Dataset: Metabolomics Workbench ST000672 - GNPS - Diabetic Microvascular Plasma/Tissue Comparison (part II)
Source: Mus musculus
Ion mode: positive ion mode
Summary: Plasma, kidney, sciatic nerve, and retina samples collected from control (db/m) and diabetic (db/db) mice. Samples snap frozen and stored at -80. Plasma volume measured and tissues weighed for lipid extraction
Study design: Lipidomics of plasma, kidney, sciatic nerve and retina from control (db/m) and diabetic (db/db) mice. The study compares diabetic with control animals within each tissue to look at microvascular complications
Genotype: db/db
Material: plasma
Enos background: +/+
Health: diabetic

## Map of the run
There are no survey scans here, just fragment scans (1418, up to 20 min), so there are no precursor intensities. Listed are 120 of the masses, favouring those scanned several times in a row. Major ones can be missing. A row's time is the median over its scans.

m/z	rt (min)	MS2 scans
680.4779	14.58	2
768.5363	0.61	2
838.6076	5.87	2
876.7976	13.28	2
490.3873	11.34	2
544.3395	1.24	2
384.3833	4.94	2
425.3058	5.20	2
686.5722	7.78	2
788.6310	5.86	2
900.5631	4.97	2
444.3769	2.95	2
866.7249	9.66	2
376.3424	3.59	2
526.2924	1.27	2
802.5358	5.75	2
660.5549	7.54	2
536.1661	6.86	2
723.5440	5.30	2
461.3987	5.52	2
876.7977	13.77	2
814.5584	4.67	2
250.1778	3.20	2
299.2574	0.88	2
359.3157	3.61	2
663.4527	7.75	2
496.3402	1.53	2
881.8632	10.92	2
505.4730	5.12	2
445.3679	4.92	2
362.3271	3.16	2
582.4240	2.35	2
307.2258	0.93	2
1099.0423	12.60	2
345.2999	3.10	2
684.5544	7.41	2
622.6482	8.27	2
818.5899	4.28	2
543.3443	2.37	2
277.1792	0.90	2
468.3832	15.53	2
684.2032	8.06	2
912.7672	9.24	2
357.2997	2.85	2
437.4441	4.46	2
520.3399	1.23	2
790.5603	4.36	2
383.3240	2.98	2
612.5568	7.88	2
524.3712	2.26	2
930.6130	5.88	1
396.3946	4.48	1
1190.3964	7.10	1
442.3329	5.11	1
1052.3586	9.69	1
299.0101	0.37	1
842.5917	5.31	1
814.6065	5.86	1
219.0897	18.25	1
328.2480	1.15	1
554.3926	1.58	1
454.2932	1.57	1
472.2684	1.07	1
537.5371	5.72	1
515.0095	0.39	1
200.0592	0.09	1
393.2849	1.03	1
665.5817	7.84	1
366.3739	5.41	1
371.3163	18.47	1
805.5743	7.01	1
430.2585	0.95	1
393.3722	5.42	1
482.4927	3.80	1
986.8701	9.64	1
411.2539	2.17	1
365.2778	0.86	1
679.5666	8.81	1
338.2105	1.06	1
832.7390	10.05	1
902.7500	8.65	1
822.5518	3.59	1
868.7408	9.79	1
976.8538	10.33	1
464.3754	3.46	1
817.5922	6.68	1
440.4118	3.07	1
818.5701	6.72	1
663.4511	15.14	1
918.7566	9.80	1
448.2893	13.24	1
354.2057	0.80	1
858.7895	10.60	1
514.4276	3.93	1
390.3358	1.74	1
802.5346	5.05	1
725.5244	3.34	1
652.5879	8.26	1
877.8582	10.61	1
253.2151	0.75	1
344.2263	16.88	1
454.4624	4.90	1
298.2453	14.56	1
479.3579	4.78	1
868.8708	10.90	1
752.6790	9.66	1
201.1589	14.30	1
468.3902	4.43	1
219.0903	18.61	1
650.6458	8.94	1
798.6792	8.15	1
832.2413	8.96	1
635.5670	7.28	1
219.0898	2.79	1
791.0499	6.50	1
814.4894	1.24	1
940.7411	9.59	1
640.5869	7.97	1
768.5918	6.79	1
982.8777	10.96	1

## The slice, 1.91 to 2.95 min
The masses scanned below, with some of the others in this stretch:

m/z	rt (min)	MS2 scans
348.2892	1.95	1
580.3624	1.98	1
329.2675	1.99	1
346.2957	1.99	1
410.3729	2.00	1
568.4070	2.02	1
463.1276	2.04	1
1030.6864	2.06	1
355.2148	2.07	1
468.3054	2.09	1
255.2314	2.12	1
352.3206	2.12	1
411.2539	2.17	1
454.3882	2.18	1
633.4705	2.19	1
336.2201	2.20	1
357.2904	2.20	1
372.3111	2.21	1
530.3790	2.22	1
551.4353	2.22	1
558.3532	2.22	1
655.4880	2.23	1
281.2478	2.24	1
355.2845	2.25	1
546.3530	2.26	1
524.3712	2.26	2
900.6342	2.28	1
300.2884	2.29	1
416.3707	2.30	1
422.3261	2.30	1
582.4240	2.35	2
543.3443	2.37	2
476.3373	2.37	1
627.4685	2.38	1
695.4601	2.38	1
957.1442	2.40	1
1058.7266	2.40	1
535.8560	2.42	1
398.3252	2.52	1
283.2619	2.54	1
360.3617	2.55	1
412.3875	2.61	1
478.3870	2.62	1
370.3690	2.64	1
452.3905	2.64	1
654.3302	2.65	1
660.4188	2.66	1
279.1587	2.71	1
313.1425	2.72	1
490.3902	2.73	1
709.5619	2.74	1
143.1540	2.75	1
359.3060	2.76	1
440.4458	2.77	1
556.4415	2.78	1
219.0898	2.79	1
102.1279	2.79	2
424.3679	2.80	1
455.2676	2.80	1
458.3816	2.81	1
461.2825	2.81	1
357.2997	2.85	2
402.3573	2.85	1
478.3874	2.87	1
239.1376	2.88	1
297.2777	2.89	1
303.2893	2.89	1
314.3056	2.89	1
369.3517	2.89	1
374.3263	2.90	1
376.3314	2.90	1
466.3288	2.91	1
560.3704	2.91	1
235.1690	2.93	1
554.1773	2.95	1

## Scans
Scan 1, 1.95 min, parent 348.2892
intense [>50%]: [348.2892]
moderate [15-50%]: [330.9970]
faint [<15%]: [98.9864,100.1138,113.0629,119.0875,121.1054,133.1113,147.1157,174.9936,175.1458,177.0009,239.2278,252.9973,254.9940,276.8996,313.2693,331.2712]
Ion formula C22H38NO2+; adduct and structure open. A better scan would help confirm this.

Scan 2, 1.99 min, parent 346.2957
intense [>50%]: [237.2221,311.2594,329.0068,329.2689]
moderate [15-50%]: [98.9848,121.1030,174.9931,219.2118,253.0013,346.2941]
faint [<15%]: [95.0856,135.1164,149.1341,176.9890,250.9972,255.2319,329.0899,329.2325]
Tentative composition C19H40NO4+. This spectrum alone may not be enough to confirm it. Estimated probability 0.63.
Peaks:
95.0856: C7H11+
135.1164: C10H15+
219.2118: C16H27+
237.2221: C16H29O+
255.2319: C16H31O2+ (loss of C3H9NO2)
311.2594: C19H35O3+ (loss of H2O + NH3)
329.2689: C19H37O4+ (loss of NH3)
346.2941: C19H40NO4+ precursor

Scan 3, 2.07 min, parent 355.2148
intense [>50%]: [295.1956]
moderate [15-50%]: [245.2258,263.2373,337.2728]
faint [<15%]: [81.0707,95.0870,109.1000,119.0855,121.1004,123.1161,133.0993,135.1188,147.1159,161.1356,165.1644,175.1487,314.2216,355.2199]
Neutral losses: C2H4O2 to 295.1956. By mass alone: 81.0707 C6H9+. Formula: undetermined. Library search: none.

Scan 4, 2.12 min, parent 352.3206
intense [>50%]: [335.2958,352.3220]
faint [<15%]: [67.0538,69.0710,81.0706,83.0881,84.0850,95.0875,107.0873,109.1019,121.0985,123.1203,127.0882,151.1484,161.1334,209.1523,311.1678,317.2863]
Ion formula C22H42NO2+; adduct and structure open. Estimated probability 0.99.
Peaks:
81.0706: C6H9+
109.1019: C8H13+
151.1484: C11H19+
161.1334: C12H17+
317.2863: C22H37O+ (loss of H2O + NH3)
335.2958: C22H39O2+ (loss of NH3)
352.3220: C22H42NO2+ precursor

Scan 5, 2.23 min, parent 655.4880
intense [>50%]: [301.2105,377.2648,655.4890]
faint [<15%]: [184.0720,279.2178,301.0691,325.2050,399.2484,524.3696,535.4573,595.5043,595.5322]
Ranked ion formulas (unconfirmed): C34H68N2NaO8+, score 0.14. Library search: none.

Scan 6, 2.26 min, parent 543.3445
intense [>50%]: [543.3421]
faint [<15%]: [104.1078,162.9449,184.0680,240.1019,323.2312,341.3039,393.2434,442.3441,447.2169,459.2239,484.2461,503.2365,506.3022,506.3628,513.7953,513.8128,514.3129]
By mass alone: 104.1078 C5H14NO+. Formula: undetermined. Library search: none.

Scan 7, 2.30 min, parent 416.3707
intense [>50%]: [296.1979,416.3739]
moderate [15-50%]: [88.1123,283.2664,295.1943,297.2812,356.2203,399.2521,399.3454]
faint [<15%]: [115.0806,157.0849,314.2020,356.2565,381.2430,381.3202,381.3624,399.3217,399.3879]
Neutral losses: NH3 to 399.3454. By mass alone: 88.1123 C5H14N+. Formula: undetermined. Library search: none.

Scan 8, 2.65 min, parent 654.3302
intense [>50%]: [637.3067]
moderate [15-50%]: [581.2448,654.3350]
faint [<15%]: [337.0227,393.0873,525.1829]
Tentatively CC(C)(C)c1ccc(OP2(=O)OCC3(CO2)COP(=O)(Oc2ccc(C(C)(C)C)cc2C(C)(C)C)OC3)c(C(C)(C)C)c1 (C33H50O8P2, [M+NH4]+). Estimated probability 0.63.
Peaks:
525.1829: C25H35O8P2+ (loss of C8H19N)
581.2448: C29H43O8P2+ (loss of C4H11N)
637.3067: C33H51O8P2+ (loss of NH3)
654.3350: C33H54NO8P2+ precursor
Ranked candidates for C33H50O8P2 [M+NH4]+:
0.63 CC(C)(C)c1ccc(OP2(=O)OCC3(CO2)COP(=O)(Oc2ccc(C(C)(C)C)cc2C(C)(C)C)OC3)c(C(C)(C)C)c1
0.37 none of these

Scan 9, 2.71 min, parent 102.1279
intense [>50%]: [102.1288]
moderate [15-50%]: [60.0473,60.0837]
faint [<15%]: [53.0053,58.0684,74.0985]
Tentative composition C6H16N+.

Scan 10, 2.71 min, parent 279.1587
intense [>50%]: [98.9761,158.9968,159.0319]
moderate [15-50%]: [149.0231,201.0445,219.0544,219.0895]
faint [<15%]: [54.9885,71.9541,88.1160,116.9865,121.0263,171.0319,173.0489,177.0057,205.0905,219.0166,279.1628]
Likely calcium adduct ion: CaC10H27N2O4+. Estimated probability 0.73.

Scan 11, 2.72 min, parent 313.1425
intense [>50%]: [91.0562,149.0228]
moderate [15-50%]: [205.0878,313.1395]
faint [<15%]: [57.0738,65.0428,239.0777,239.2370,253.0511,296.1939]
Ion formula C19H21O4+; adduct and structure open. A better scan would help confirm this.

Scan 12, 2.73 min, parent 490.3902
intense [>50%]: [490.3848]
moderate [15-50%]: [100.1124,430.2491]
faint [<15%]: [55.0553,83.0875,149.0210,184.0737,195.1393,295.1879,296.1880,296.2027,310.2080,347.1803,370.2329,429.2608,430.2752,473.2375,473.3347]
By mass alone: 100.1124 C6H14N+, 55.0553 C4H7+. Formula: undetermined. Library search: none.

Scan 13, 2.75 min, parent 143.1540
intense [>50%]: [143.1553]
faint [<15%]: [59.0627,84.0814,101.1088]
Ion C8H19N2+, likely [M+H]+ of C8H18N2; structure open.

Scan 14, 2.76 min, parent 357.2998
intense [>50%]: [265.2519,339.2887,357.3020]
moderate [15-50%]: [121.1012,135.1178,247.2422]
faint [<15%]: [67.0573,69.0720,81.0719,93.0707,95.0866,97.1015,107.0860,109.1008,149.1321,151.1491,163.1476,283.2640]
[M+H]+ of MG 18:1, C21H40O4; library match, given at the level the spectrum supports. The chain is known only by its carbons and double bonds.
Peaks:
93.0707: C7H9+
95.0866: C7H11+
97.1015: C7H13+
107.0860: C8H11+
109.1008: C8H13+
121.1012: C9H13+
135.1178: C10H15+
149.1321: C11H17+
151.1491: C11H19+
163.1476: C12H19+
247.2422: C18H31+
265.2519: C18H33O+ (loss of C3H8O3)
283.2640: C18H35O2+ (loss of C3H6O2)
339.2887: C21H39O3+ (loss of H2O)
357.3020: C21H41O4+ precursor

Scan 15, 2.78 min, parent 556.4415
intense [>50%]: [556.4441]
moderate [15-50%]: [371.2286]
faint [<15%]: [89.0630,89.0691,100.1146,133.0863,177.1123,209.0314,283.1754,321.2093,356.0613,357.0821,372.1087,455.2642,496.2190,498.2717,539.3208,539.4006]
Tentatively Octaethylene glycol monododecyl ether, CCCCCCCCCCCCOCCOCCOCCOCCOCCOCCOCCOCCO or a related isomer (C28H58O9, [M+NH4]+). Estimated probability 0.52.
Peaks:
133.0863: C6H13O3+
177.1123: C8H17O4+
371.2286: C16H35O9+ (loss of C12H27N)
556.4441: C28H62NO9+ precursor

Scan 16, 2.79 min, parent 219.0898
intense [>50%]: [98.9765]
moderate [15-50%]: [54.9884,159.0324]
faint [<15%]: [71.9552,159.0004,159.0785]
Reads as metal adduct ion. Estimated probability 0.71.

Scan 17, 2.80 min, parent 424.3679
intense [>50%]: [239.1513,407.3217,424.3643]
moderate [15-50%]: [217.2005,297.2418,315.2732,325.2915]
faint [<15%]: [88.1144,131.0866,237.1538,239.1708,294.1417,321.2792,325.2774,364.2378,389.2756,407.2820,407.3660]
By mass alone: 131.0866 C10H11+. Formula: undetermined. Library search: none.

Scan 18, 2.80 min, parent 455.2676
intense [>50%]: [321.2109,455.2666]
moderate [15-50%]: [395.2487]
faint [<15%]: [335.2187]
Tentative composition C28H36N2NaO2+. Another ion of the same compound would help confirm this. Estimated probability 0.68.
Peaks:
321.2109: C22H27NO+•
455.2666: C28H36N2NaO2+ precursor

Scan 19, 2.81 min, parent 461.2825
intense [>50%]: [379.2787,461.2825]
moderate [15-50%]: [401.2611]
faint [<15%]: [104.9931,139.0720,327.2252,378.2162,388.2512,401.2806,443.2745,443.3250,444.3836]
Neutral losses: H2O to 443.2745, C2H4O2 to 401.2611. Formula: undetermined. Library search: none.

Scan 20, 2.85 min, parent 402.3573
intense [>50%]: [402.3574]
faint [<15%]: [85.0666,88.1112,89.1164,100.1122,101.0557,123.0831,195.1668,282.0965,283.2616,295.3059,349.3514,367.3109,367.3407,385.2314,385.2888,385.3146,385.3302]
Neutral losses: NH3 to 385.3302. By mass alone: 100.1122 C6H14N+. Formula: undetermined. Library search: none.

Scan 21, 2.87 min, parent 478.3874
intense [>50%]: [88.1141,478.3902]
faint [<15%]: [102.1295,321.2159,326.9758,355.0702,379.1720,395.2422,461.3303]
Ion formula C29H52NO4+; adduct and structure open. A better scan would help confirm this.

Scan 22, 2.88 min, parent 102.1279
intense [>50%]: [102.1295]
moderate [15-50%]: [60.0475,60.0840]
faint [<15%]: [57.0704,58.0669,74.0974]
Tentative composition C6H16N+.

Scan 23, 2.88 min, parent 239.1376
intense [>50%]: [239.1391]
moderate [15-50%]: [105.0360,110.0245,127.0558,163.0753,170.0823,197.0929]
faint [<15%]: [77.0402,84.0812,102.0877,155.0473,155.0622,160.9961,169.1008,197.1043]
By mass alone: 84.0812 C5H10N+. Formula: undetermined. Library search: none.

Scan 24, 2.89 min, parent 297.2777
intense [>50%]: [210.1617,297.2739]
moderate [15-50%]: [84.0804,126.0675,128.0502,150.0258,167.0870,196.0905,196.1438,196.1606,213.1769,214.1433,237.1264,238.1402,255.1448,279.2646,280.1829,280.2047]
By mass alone: 84.0804 C5H10N+. Formula: undetermined. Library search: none.

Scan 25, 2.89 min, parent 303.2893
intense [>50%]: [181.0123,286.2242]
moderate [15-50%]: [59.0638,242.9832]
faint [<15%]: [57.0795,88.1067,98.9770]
Tentative composition C18H39O3+. Another ion of the same compound would help confirm this. Much of the strong signal is not assigned to this ion.

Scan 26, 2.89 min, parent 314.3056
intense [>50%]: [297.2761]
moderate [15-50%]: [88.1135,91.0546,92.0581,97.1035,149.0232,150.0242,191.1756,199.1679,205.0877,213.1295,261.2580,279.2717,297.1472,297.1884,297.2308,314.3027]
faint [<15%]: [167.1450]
Tentative composition C19H40NO2+.

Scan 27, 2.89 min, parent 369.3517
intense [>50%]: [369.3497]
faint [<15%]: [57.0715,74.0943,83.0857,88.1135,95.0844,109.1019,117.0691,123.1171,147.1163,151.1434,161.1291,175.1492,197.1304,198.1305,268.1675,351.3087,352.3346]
By mass alone: 123.1171 C9H15+, 109.1019 C8H13+, 83.0857 C6H11+. Formula: undetermined. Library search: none.

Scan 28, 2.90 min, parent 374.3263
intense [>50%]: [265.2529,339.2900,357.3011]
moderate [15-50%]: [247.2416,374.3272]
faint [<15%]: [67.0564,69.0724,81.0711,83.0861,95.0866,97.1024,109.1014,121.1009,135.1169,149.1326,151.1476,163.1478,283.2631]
Elutes with scan 14, and together they fit one molecule, C21H40O4, as [M+H]+ there and [M+NH4]+ here. Lipid MG 18:1 (C21H40O4, [M+NH4]+); chains and positions are not fixed. Estimated probability 0.91.
Peaks:
83.0861: C6H11+
95.0866: C7H11+
121.1009: C9H13+
135.1169: C10H15+
149.1326: C11H17+
247.2416: C18H31+
265.2529: C18H33O+
283.2631: C18H35O2+ (loss of C3H9NO2)
339.2900: C21H39O3+ (loss of H2O + NH3)
357.3011: C21H41O4+ (loss of NH3)
374.3272: C21H44NO4+ precursor

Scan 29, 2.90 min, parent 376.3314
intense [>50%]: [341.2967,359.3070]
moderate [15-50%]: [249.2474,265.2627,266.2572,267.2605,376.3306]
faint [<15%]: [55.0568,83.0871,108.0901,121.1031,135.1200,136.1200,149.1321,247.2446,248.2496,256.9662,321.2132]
Neutral losses: NH3 to 359.3070, H2O + NH3 to 341.2967. Formula: undetermined. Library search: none.

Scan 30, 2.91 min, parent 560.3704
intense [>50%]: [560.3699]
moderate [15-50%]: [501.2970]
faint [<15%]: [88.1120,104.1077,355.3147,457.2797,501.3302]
Ion C27H56NNaO7P+, likely [M+Na]+ of C27H56NO7P; structure open. Estimated probability 0.93. Likely class: Glycerophospholipids.
Peaks:
104.1077: C5H14NO+
501.2970: C24H47NaO7P+ (loss of C3H9N)
560.3699: C27H56NNaO7P+ precursor

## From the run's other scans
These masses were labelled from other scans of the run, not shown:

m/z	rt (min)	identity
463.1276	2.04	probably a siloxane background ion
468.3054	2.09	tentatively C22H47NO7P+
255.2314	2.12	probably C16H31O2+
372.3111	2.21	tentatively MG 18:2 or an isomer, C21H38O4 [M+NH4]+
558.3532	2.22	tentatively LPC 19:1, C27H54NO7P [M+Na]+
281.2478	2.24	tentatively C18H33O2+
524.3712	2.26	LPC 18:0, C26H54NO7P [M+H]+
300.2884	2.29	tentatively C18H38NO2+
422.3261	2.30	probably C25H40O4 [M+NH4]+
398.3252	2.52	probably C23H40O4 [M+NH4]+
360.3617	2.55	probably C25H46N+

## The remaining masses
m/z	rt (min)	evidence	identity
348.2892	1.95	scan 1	probably C22H38NO2+
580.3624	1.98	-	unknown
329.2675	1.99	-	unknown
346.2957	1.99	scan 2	tentatively C19H40NO4+
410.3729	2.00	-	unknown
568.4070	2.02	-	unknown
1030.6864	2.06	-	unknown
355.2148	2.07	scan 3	unknown
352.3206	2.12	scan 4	C22H42NO2+
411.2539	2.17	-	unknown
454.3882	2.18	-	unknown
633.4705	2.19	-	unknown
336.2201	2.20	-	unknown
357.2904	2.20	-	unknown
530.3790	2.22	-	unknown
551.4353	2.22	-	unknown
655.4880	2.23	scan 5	unknown
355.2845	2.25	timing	probably [M+H]+ of the molecule that gives 372.3111 (tentatively MG 18:2 or an isomer)
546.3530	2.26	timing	probably [M+Na]+ of the molecule that gives 524.3712 (LPC 18:0)
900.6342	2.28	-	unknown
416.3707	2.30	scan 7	unknown
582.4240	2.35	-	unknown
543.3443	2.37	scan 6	unknown
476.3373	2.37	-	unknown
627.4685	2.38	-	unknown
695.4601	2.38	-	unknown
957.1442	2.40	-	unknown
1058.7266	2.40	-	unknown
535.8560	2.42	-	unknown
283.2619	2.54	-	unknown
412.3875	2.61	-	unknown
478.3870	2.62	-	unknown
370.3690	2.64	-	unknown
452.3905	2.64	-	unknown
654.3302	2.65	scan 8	tentatively CC(C)(C)c1ccc(OP2(=O)OCC3(CO2)COP(=O)(Oc2ccc(C(C)(C)C)cc2C(C)(C)C)OC3)c(C(C)(C)C)c1, C33H50O8P2 [M+NH4]+, usually a lab contaminant
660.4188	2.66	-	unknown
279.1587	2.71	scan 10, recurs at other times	probably a calcium adduct ion (perhaps background, or a peak's tail)
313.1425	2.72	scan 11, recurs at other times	probably C19H21O4+ (perhaps background, or a peak's tail)
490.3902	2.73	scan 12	unknown
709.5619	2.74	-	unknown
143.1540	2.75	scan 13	probably C8H18N2 [M+H]+
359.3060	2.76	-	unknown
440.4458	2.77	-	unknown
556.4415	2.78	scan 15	tentatively Octaethylene glycol monododecyl ether or an isomer, C28H58O9 [M+NH4]+, usually a lab contaminant
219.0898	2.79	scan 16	probably a metal adduct ion
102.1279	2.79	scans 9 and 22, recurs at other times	tentatively C6H16N+ (perhaps background, or a peak's tail)
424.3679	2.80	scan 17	unknown
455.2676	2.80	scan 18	tentatively C28H36N2NaO2+
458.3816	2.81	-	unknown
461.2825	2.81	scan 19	unknown
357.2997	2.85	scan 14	putatively MG 18:1, C21H40O4 [M+H]+
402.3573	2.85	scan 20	unknown
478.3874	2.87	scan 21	probably C29H52NO4+
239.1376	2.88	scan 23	unknown
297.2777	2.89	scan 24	unknown
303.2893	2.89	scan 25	tentatively C18H39O3+ (the spectrum may be mixed)
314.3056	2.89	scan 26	tentatively C19H40NO2+
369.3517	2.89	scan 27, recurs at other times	unknown (perhaps background, or a peak's tail)
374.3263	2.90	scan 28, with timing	probably [M+NH4]+ of the molecule that gives 357.2997 (putatively MG 18:1)
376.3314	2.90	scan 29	unknown
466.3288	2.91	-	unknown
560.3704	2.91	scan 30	probably C27H56NO7P [M+Na]+
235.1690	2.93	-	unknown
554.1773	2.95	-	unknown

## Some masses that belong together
- At 2.21 min, 2 masses probably come from one molecule, tentatively MG 18:2 or an isomer (C21H38O4): 372.3111 [M+NH4]+ and 355.2845 [M+H]+.
- At 2.26 min, 2 masses probably come from one molecule, LPC 18:0 (C26H54NO7P): 524.3712 [M+H]+ and 546.3530 [M+Na]+.
- At 2.85 min, 2 masses probably come from one molecule, putatively MG 18:1 (C21H40O4): 357.2997 [M+H]+ and 374.3263 [M+NH4]+.